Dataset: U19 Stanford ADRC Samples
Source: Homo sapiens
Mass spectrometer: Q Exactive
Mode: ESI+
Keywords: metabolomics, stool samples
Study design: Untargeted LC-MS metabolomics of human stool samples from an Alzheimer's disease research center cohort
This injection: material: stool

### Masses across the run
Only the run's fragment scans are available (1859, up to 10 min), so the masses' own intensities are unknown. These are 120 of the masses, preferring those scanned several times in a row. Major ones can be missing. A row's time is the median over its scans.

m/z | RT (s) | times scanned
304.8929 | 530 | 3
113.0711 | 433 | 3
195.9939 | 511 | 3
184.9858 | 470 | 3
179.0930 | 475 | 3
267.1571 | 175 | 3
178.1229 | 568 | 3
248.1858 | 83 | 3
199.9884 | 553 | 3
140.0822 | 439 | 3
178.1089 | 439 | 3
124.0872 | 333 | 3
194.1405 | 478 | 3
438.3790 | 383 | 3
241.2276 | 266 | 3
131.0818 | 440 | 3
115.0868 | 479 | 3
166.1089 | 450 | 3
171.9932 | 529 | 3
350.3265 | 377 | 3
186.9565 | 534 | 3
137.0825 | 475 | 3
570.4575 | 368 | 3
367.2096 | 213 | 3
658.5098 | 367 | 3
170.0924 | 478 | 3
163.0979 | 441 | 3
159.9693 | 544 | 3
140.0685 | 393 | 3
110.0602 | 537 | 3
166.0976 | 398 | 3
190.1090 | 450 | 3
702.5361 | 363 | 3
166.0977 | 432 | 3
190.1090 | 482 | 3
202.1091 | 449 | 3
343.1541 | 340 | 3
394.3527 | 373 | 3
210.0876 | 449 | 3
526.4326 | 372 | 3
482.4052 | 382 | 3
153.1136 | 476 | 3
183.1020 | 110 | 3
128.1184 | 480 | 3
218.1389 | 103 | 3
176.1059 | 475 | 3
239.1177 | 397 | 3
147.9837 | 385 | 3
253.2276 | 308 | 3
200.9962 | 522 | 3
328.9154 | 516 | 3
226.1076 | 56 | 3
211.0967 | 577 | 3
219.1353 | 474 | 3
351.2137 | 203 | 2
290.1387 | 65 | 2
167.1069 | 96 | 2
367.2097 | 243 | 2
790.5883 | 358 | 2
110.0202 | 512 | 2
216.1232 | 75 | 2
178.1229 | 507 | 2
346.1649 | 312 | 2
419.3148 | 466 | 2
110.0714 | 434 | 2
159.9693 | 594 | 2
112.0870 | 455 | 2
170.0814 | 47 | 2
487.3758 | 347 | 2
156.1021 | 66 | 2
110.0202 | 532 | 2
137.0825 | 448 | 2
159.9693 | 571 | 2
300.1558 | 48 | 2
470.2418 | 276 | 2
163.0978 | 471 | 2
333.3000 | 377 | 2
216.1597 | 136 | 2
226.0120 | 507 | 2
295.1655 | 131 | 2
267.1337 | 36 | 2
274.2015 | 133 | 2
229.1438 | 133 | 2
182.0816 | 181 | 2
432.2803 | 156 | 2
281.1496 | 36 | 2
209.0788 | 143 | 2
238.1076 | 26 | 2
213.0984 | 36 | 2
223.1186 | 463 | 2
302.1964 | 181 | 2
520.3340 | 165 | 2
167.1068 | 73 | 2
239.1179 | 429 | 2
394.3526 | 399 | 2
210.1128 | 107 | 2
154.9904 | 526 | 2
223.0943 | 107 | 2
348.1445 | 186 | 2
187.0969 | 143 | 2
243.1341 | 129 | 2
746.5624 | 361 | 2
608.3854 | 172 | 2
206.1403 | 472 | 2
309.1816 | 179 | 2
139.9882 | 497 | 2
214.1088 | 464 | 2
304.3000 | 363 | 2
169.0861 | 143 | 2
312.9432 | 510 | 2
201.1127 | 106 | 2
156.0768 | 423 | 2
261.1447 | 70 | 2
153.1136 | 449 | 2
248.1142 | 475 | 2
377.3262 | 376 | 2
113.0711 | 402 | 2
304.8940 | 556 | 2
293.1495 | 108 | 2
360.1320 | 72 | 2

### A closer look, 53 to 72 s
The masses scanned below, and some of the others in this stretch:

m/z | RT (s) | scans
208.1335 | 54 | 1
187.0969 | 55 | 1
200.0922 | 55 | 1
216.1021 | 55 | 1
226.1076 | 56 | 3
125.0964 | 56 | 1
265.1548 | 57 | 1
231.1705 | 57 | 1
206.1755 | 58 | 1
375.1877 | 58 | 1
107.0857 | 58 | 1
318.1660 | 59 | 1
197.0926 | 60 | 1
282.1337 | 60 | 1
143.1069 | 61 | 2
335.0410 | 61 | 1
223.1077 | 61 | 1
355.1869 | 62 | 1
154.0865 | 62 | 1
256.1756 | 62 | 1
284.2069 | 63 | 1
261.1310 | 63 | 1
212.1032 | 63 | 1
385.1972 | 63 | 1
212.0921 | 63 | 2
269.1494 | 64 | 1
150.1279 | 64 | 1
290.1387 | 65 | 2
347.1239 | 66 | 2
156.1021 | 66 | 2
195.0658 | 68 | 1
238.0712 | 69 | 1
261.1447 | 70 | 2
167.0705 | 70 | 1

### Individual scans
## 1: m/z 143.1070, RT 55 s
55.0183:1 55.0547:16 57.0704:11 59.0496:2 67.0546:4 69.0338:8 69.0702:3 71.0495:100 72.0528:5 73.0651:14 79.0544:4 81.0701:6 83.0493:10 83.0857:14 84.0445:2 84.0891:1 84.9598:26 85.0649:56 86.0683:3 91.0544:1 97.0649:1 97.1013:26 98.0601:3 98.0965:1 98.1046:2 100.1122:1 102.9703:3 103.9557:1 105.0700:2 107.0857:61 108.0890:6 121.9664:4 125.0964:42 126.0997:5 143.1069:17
The ion is C8H15O2+.
Peak assignments: 143.1069 precursor; 125.0964 C8H13O+ loss of H2O; 107.0857 C8H11+ loss of 2 H2O; 97.1013 C7H13+ loss of CH2O2; 85.0649 C5H9O+ loss of C3H6O; 83.0857 C6H11+ loss of C2H4O2; 83.0493 C5H7O+ loss of C3H8O; 81.0701 C6H9+ loss of C2H6O2; 79.0544 C6H7+; 73.0651 C4H9O+ loss of C4H6O; 71.0495 C4H7O+ loss of C4H8O; 69.0338 C4H5O+ loss of C4H10O; 67.0546 C5H7+ loss of C3H8O2; 57.0704 C4H9+ loss of C4H6O2; 55.0547 C4H7+ loss of C4H8O2

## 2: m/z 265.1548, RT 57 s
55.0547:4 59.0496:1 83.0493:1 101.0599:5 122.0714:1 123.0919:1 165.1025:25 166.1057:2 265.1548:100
The ion is C14H21N2O3+.
Peak assignments: 265.1548 precursor; 165.1025 C9H13N2O+; 123.0919 C7H11N2+; 101.0599 C5H9O2+; 83.0493 C5H7O+; 55.0547 C4H7+

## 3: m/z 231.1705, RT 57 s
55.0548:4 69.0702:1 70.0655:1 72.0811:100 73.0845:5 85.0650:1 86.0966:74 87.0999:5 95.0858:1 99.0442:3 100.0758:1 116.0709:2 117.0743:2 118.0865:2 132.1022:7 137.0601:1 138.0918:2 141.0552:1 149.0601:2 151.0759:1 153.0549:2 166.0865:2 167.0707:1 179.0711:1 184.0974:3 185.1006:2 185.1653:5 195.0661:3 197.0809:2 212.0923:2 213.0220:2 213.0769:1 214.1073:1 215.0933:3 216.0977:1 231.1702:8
Formula C11H22N2O3, ion [M+H]+. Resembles ValylIsoleucine (CCC(C)C(NC(=O)C(N)C(C)C)C(=O)O) but not peak for peak; possibly an isomer. Belongs to Organic acids and derivatives / Carboxylic acids and derivatives.
Peak assignments: 231.1702 precursor; 185.1653 C10H21N2O+ loss of CH2O2; 132.1022 C6H14NO2+ loss of C5H9NO; 116.0709 C5H10NO2+; 86.0966 C5H12N+; 72.0811 C4H10N+; 70.0655 C4H8N+; 55.0548 C4H7+

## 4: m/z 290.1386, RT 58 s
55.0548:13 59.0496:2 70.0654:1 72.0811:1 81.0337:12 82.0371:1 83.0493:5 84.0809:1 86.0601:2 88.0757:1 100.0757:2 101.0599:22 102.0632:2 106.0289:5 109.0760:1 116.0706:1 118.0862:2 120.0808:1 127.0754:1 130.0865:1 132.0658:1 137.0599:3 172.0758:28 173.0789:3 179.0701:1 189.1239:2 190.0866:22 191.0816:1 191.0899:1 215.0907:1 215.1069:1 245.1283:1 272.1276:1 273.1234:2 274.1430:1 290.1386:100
The ion is C16H20NO4+.
Peak assignments: 290.1386 precursor; 190.0866 C11H12NO2+; 179.0701 C10H11O3+; 172.0758 C11H10NO+; 137.0599 C8H9O2+; 130.0865 C6H12NO2+; 118.0862 C5H12NO2+; 106.0289 C6H4NO+; 101.0599 C5H9O2+; 100.0757 C5H10NO+; 86.0601 C4H8NO+; 83.0493 C5H7O+; 81.0337 C5H5O+; 72.0811 C4H10N+; 70.0654 C4H8N+; 59.0496 C3H7O+; 55.0548 C4H7+

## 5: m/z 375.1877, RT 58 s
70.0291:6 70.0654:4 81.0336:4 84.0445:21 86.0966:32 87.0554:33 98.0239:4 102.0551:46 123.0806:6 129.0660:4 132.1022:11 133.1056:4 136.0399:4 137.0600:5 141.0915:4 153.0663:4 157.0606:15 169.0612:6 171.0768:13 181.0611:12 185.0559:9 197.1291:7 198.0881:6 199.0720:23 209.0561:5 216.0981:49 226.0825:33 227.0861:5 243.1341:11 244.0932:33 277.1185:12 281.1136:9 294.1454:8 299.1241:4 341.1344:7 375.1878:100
Likely formula C15H26N4O7 ([M+H]+, ion C15H27N4O7+).
Peak assignments: 375.1878 precursor; 299.1241 C13H19N2O6+ loss of C2H8N2O; 294.1454 C14H20N3O4+; 281.1136 C13H17N2O5+; 277.1185 C14H17N2O4+; 244.0932 C9H14N3O5+; 243.1341 C11H19N2O4+; 226.0825 C9H12N3O4+; 216.0981 C8H14N3O4+; 199.0720 C8H11N2O4+; 198.0881 C8H12N3O3+; 197.1291 C10H17N2O2+; 185.0559 C7H9N2O4+; 181.0611 C8H9N2O3+; 171.0768 C7H11N2O3+; 169.0612 C7H9N2O3+; 157.0606 C6H9N2O3+; 153.0663 C7H9N2O2+; 141.0915 C8H13O2+; 137.0600 C8H9O2+; 136.0399 C7H6NO2+; 132.1022 C6H14NO2+; 129.0660 C5H9N2O2+; 123.0806 C8H11O+; 102.0551 C4H8NO2+; 98.0239 C4H4NO2+; 87.0554 C3H7N2O+; 86.0966 C5H12N+; 84.0445 C4H6NO+; 81.0336 C5H5O+; 70.0654 C4H8N+; 70.0291 C3H4NO+
Structure candidates for C15H26N4O7 [M+H]+, most likely first: Asn-Glu-Ile, CCC(C)C(NC(=O)C(CCC(=O)O)NC(=O)C(N)CC(N)=O)C(=O)O (0.07); Asn-Glu-Leu, CC(C)CC(NC(=O)C(CCC(=O)O)NC(=O)C(N)CC(N)=O)C(=O)O (0.06); something else (0.87)

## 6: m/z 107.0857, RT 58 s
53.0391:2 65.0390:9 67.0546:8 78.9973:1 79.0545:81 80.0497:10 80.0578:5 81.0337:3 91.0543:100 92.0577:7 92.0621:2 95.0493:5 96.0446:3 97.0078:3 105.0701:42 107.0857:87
The ion is C8H11+.
Peak assignments: 107.0857 precursor; 91.0543 C7H7+ loss of CH4; 79.0545 C6H7+ loss of C2H4; 67.0546 C5H7+ loss of C3H4; 65.0390 C5H5+ loss of C3H6

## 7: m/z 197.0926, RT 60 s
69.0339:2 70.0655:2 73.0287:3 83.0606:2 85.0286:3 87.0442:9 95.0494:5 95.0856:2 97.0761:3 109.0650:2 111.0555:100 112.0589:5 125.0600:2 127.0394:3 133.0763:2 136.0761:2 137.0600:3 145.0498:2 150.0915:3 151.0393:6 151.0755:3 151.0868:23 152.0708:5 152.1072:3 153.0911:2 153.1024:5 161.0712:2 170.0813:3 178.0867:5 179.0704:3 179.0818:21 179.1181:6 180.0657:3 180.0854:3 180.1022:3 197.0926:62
The ion is C9H13N2O3+.
Peak assignments: 197.0926 precursor; 179.0818 C9H11N2O2+ loss of H2O; 153.1024 C8H13N2O+ loss of CO2; 152.0708 C8H10NO2+ loss of CH3NO; 151.0868 C8H11N2O+ loss of CH2O2; 151.0393 C8H7O3+ loss of CH6N2; 111.0555 C5H7N2O+ loss of C4H6O2; 95.0494 C6H7O+; 87.0442 C4H7O2+

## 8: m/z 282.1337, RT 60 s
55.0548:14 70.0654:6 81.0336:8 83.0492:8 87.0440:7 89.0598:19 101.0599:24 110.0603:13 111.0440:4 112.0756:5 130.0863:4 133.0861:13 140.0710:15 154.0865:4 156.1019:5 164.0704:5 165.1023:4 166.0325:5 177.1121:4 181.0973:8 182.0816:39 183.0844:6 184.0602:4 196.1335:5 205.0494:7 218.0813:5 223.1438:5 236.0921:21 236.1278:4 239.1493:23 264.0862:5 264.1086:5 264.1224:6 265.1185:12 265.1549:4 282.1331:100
Likely formula C14H19NO5 ([M+H]+, ion C14H20NO5+).
Peak assignments: 282.1331 precursor; 236.1278 C13H18NO3+ loss of CH2O2; 236.0921 C12H14NO4+ loss of C2H6O; 218.0813 C12H12NO3+; 205.0494 C11H9O4+; 196.1335 C11H18NO2+ loss of C3H2O3; 184.0602 C8H10NO4+ loss of C6H10O; 182.0816 C9H12NO3+; 177.1121 C8H17O4+; 164.0704 C9H10NO2+; 156.1019 C8H14NO2+; 154.0865 C8H12NO2+; 140.0710 C7H10NO2+; 133.0861 C6H13O3+; 130.0863 C6H12NO2+; 112.0756 C6H10NO+; 111.0440 C6H7O2+; 110.0603 C6H8NO+; 101.0599 C5H9O2+; 89.0598 C4H9O2+; 87.0440 C4H7O2+; 83.0492 C5H7O+; 81.0336 C5H5O+; 70.0654 C4H8N+; 55.0548 C4H7+

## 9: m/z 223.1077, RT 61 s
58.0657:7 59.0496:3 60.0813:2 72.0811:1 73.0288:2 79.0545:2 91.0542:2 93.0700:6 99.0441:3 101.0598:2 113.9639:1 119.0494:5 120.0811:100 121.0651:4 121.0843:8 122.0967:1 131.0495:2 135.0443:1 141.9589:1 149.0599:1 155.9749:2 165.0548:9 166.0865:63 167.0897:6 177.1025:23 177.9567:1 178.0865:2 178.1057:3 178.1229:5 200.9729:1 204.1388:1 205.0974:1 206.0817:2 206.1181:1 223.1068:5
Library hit: Glycyl-L-phenylalanine; C11H14N2O3; [M+H]+; NCC(=O)NC(Cc1ccccc1)C(=O)O. Belongs to Organic acids and derivatives / Carboxylic acids and derivatives.
Peak assignments: 223.1068 precursor; 206.0817 C11H12NO3+ loss of NH3; 205.0974 C11H13N2O2+ loss of H2O; 178.0865 C10H12NO2+ loss of CH3NO; 177.1025 C10H13N2O+ loss of CH2O2; 166.0865 C9H12NO2+ from *NC(Cc1ccccc1)C(=O)O; 165.0548 C9H9O3+ loss of C2H6N2; 149.0599 C9H9O2+ from *C(Cc1ccccc1)C(=O)O; 135.0443 C8H7O2+ loss of C3H8N2O; 131.0495 C9H7O+ loss of C2H8N2O2; 122.0967 C8H12N+; 121.0651 C8H9O+; 120.0811 C8H10N+ phenylalanine immonium; 119.0494 C8H7O+; 101.0598 C5H9O2+; 93.0700 C7H9+ from *Cc1ccccc1; 91.0542 C7H7+ benzyl/tropylium; 79.0545 C6H7+ from *c1ccccc1; 72.0811 C4H10N+; 60.0813 C3H10N+; 58.0657 C3H8N+

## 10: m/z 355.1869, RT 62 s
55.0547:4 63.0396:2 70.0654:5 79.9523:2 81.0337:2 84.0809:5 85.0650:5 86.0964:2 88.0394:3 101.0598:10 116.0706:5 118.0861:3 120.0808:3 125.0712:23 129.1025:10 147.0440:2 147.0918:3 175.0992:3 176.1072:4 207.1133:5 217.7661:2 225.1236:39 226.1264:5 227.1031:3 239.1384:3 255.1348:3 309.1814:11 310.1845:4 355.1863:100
Tentative composition C17H27N2O6+.
Peak assignments: 355.1863 precursor; 309.1814 C16H25N2O4+ loss of CH2O2; 255.1348 C12H19N2O4+; 227.1031 C10H15N2O4+; 225.1236 C11H17N2O3+; 207.1133 C11H15N2O2+; 176.1072 C11H14NO+; 147.0918 C9H11N2+; 147.0440 C9H7O2+; 129.1025 C6H13N2O+; 125.0712 C6H9N2O+; 120.0808 C8H10N+; 118.0861 C5H12NO2+; 116.0706 C5H10NO2+; 101.0598 C5H9O2+; 88.0394 C3H6NO2+; 86.0964 C5H12N+; 85.0650 C5H9O+; 84.0809 C5H10N+; 81.0337 C5H5O+; 70.0654 C4H8N+; 55.0547 C4H7+
Structure candidates for C17H26N2O6 [M+H]+, most likely first: CC(C)(CO)C(O)C(=O)NCCC(=O)NCCc1ccc(O)c(O)c1 (0.07); CC(C)CC1C(=O)N2CCCC2C2(O)OC(C(=O)O)(C(C)C)C(=O)N12 (0.03); something else (0.90)

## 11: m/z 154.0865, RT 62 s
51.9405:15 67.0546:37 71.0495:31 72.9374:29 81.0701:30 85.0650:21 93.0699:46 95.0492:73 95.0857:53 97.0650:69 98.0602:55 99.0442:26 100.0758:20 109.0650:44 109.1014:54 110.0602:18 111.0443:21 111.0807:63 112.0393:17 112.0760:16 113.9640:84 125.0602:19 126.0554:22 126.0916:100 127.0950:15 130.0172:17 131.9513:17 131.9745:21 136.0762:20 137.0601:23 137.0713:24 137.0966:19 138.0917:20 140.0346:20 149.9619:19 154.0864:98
The ion is C8H12NO2+.
Peak assignments: 154.0864 precursor; 137.0601 C8H9O2+ loss of NH3; 136.0762 C8H10NO+ loss of H2O; 126.0916 C7H12NO+ loss of CO; 126.0554 C6H8NO2+ loss of C2H4; 125.0602 C7H9O2+ loss of CH3N; 112.0760 C6H10NO+ loss of C2H2O; 112.0393 C5H6NO2+ loss of C3H6; 111.0807 C7H11O+ loss of HNCO; 111.0443 C6H7O2+ loss of C2H5N; 110.0602 C6H8NO+ loss of C2H4O; 109.0650 C7H9O+ loss of CH3NO; 100.0758 C5H10NO+ loss of C3H2O; 99.0442 C5H7O2+ loss of C3H5N; 98.0602 C5H8NO+ loss of C3H4O; 97.0650 C6H9O+ loss of C2H3NO; 95.0857 C7H11+ loss of CHNO2; 95.0492 C6H7O+ loss of C2H5NO; 93.0699 C7H9+ loss of CH3NO2; 85.0650 C5H9O+ loss of C3H3NO; 81.0701 C6H9+ loss of C2H3NO2; 71.0495 C4H7O+ loss of C4H5NO; 67.0546 C5H7+ loss of C3H5NO2

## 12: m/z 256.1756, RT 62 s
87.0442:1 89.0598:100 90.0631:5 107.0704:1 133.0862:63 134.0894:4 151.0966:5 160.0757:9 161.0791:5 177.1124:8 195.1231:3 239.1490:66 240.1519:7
Best structure, with high confidence: pentaethylene glycol, OCCOCCOCCOCCOCCO (C10H22O6, [M+NH4]+). Likely class: Organooxygen compounds.
Peak assignments: 239.1490 C10H23O6+ loss of NH3; 177.1124 C8H17O4+ from *CCOCCOCCOCCO; 151.0966 C6H15O4+ from *OCCOCCOCCO; 133.0862 C6H13O3+ from *CCOCCOCCO; 89.0598 C4H9O2+ from *CCOCCO
Structure candidates for C10H22O6 [M+NH4]+, most likely first: pentaethylene glycol, OCCOCCOCCOCCOCCO (0.91); something else (0.09)

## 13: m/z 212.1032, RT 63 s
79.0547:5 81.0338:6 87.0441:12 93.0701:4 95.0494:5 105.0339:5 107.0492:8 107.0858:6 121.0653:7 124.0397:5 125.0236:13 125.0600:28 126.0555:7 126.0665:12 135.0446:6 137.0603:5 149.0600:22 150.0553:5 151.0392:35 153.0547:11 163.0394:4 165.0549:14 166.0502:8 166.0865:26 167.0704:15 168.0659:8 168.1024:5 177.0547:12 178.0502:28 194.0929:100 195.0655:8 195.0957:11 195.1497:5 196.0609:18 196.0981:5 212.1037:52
Likely formula C9H13N3O3 ([M+H]+, ion C9H14N3O3+).
Peak assignments: 212.1037 precursor; 194.0929 C9H12N3O2+ loss of H2O; 168.0659 C8H10NO3+ loss of CH4N2; 166.0502 C8H8NO3+ loss of CH6N2; 153.0547 C8H9O3+ loss of CH5N3; 151.0392 C8H7O3+ loss of CH7N3; 150.0553 C8H8NO2+ loss of CH6N2O; 137.0603 C8H9O2+ loss of CH5N3O; 135.0446 C8H7O2+ loss of CH7N3O; 126.0665 C5H8N3O+ loss of C4H6O2; 126.0555 C6H8NO2+ loss of C3H6N2O; 125.0600 C7H9O2+ loss of C2H5N3O; 125.0236 C6H5O3+ loss of C3H9N3; 124.0397 C6H6NO2+ loss of C3H8N2O; 121.0653 C8H9O+ loss of CH5N3O2; 107.0858 C8H11+; 107.0492 C7H7O+; 105.0339 C7H5O+; 95.0494 C6H7O+; 93.0701 C7H9+; 87.0441 C4H7O2+; 81.0338 C5H5O+; 79.0547 C6H7+

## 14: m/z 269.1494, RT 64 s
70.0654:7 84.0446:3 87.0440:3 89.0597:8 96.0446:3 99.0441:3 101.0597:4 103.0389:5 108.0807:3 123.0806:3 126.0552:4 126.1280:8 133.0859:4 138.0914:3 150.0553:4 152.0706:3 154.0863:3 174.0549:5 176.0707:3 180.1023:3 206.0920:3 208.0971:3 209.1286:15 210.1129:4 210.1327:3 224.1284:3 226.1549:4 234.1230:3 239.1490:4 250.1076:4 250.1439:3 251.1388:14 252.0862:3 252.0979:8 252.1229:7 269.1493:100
Tentative composition C13H21N2O4+.
Peak assignments: 269.1493 precursor; 252.1229 C13H18NO4+ loss of NH3; 251.1388 C13H19N2O3+ loss of H2O; 224.1284 C12H18NO3+ loss of CH3NO; 210.1129 C11H16NO3+ loss of C2H5NO; 209.1286 C11H17N2O2+ loss of C2H4O2; 208.0971 C11H14NO3+ loss of C2H7NO; 180.1023 C10H14NO2+ loss of C3H7NO2; 176.0707 C10H10NO2+; 174.0549 C10H8NO2+; 154.0863 C8H12NO2+; 152.0706 C8H10NO2+; 150.0553 C8H8NO2+; 138.0914 C8H12NO+; 133.0859 C6H13O3+; 126.1280 C8H16N+; 126.0552 C6H8NO2+; 123.0806 C8H11O+; 108.0807 C7H10N+; 103.0389 C4H7O3+; 101.0597 C5H9O2+; 99.0441 C5H7O2+; 96.0446 C5H6NO+; 89.0597 C4H9O2+; 87.0440 C4H7O2+; 84.0446 C4H6NO+; 70.0654 C4H8N+

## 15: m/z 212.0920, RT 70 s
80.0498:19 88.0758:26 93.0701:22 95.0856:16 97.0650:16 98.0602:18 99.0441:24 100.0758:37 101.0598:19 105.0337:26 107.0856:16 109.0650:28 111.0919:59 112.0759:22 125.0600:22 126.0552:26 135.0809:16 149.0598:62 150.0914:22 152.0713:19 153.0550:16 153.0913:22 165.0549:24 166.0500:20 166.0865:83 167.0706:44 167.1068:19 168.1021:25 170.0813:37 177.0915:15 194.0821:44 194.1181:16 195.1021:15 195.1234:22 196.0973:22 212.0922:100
Likely formula C10H13NO4 ([M+H]+, ion C10H14NO4+).
Peak assignments: 212.0922 precursor; 194.0821 C10H12NO3+ loss of H2O; 170.0813 C8H12NO3+ loss of C2H2O; 168.1021 C9H14NO2+ loss of CO2; 167.0706 C9H11O3+ loss of CH3NO; 166.0865 C9H12NO2+ loss of CH2O2; 166.0500 C8H8NO3+ loss of C2H6O; 165.0549 C9H9O3+ loss of CH5NO; 153.0913 C9H13O2+ loss of CHNO2; 153.0550 C8H9O3+ loss of C2H5NO; 152.0713 C8H10NO2+ loss of C2H4O2; 150.0914 C9H12NO+ loss of CH2O3; 149.0598 C9H9O2+ loss of CH5NO2; 135.0809 C9H11O+ loss of CH3NO3; 126.0552 C6H8NO2+ loss of C4H6O2; 125.0600 C7H9O2+ loss of C3H5NO2; 112.0759 C6H10NO+; 109.0650 C7H9O+; 107.0856 C8H11+; 105.0337 C7H5O+; 101.0598 C5H9O2+; 100.0758 C5H10NO+; 99.0441 C5H7O2+; 98.0602 C5H8NO+; 97.0650 C6H9O+; 95.0856 C7H11+; 93.0701 C7H9+; 88.0758 C4H10NO+; 80.0498 C5H6N+
Structure candidates for C10H13NO4 [M+H]+, most likely first: methyldopa, CC(N)(Cc1ccc(O)c(O)c1)C(=O)O (0.15); CC12C(O)=NC(=O)C1(CO)C1CCC2O1 (0.04); CN(C=O)CC(O)c1ccc(O)c(O)c1 (0.03); something else (0.78)

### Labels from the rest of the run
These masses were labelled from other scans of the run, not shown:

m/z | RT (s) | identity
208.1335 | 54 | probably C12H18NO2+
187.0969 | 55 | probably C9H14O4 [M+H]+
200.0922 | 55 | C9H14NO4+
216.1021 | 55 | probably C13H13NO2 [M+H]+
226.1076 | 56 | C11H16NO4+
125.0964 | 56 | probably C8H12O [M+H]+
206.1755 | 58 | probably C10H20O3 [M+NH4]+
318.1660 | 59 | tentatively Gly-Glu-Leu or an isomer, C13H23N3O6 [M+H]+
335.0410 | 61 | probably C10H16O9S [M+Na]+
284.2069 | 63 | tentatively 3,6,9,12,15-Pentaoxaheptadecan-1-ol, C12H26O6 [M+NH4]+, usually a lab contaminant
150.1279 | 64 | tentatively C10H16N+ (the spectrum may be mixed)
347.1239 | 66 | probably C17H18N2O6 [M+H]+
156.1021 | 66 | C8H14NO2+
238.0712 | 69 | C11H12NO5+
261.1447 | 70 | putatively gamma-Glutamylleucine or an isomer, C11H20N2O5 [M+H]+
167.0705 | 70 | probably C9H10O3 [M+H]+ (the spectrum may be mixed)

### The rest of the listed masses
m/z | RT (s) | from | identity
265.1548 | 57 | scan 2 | C14H21N2O3+
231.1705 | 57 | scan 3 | tentatively ValylIsoleucine or an isomer, C11H22N2O3 [M+H]+
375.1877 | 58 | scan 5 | probably C15H26N4O7 [M+H]+
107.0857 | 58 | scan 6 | C8H11+
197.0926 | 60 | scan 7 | C9H13N2O3+
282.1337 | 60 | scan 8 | probably C14H19NO5 [M+H]+
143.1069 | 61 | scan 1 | C8H15O2+
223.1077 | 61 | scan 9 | putatively Glycyl-L-phenylalanine, C11H14N2O3 [M+H]+
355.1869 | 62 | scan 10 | tentatively C17H27N2O6+
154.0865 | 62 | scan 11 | C8H12NO2+
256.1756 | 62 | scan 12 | pentaethylene glycol, C10H22O6 [M+NH4]+, usually a lab contaminant
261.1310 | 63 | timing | probably [M+Na]+ of the molecule that gives 256.1756 (pentaethylene glycol), usually a lab contaminant
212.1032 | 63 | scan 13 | probably C9H13N3O3 [M+H]+
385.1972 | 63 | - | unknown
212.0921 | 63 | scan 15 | probably C10H13NO4 [M+H]+
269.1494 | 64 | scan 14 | tentatively C13H21N2O4+
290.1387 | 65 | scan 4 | C16H20NO4+
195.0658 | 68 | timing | probably [M+H-NH3]+ of the molecule that gives 212.0921 (C10H13NO4)

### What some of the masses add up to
- At 62 s, 2 masses probably come from one molecule, pentaethylene glycol (C10H22O6), usually a lab contaminant: 256.1756 [M+NH4]+ and 261.1310 [M+Na]+.
- At 63 s, 2 masses probably come from one molecule, C10H13NO4: 212.0921 [M+H]+ and 195.0658 [M+H-NH3]+.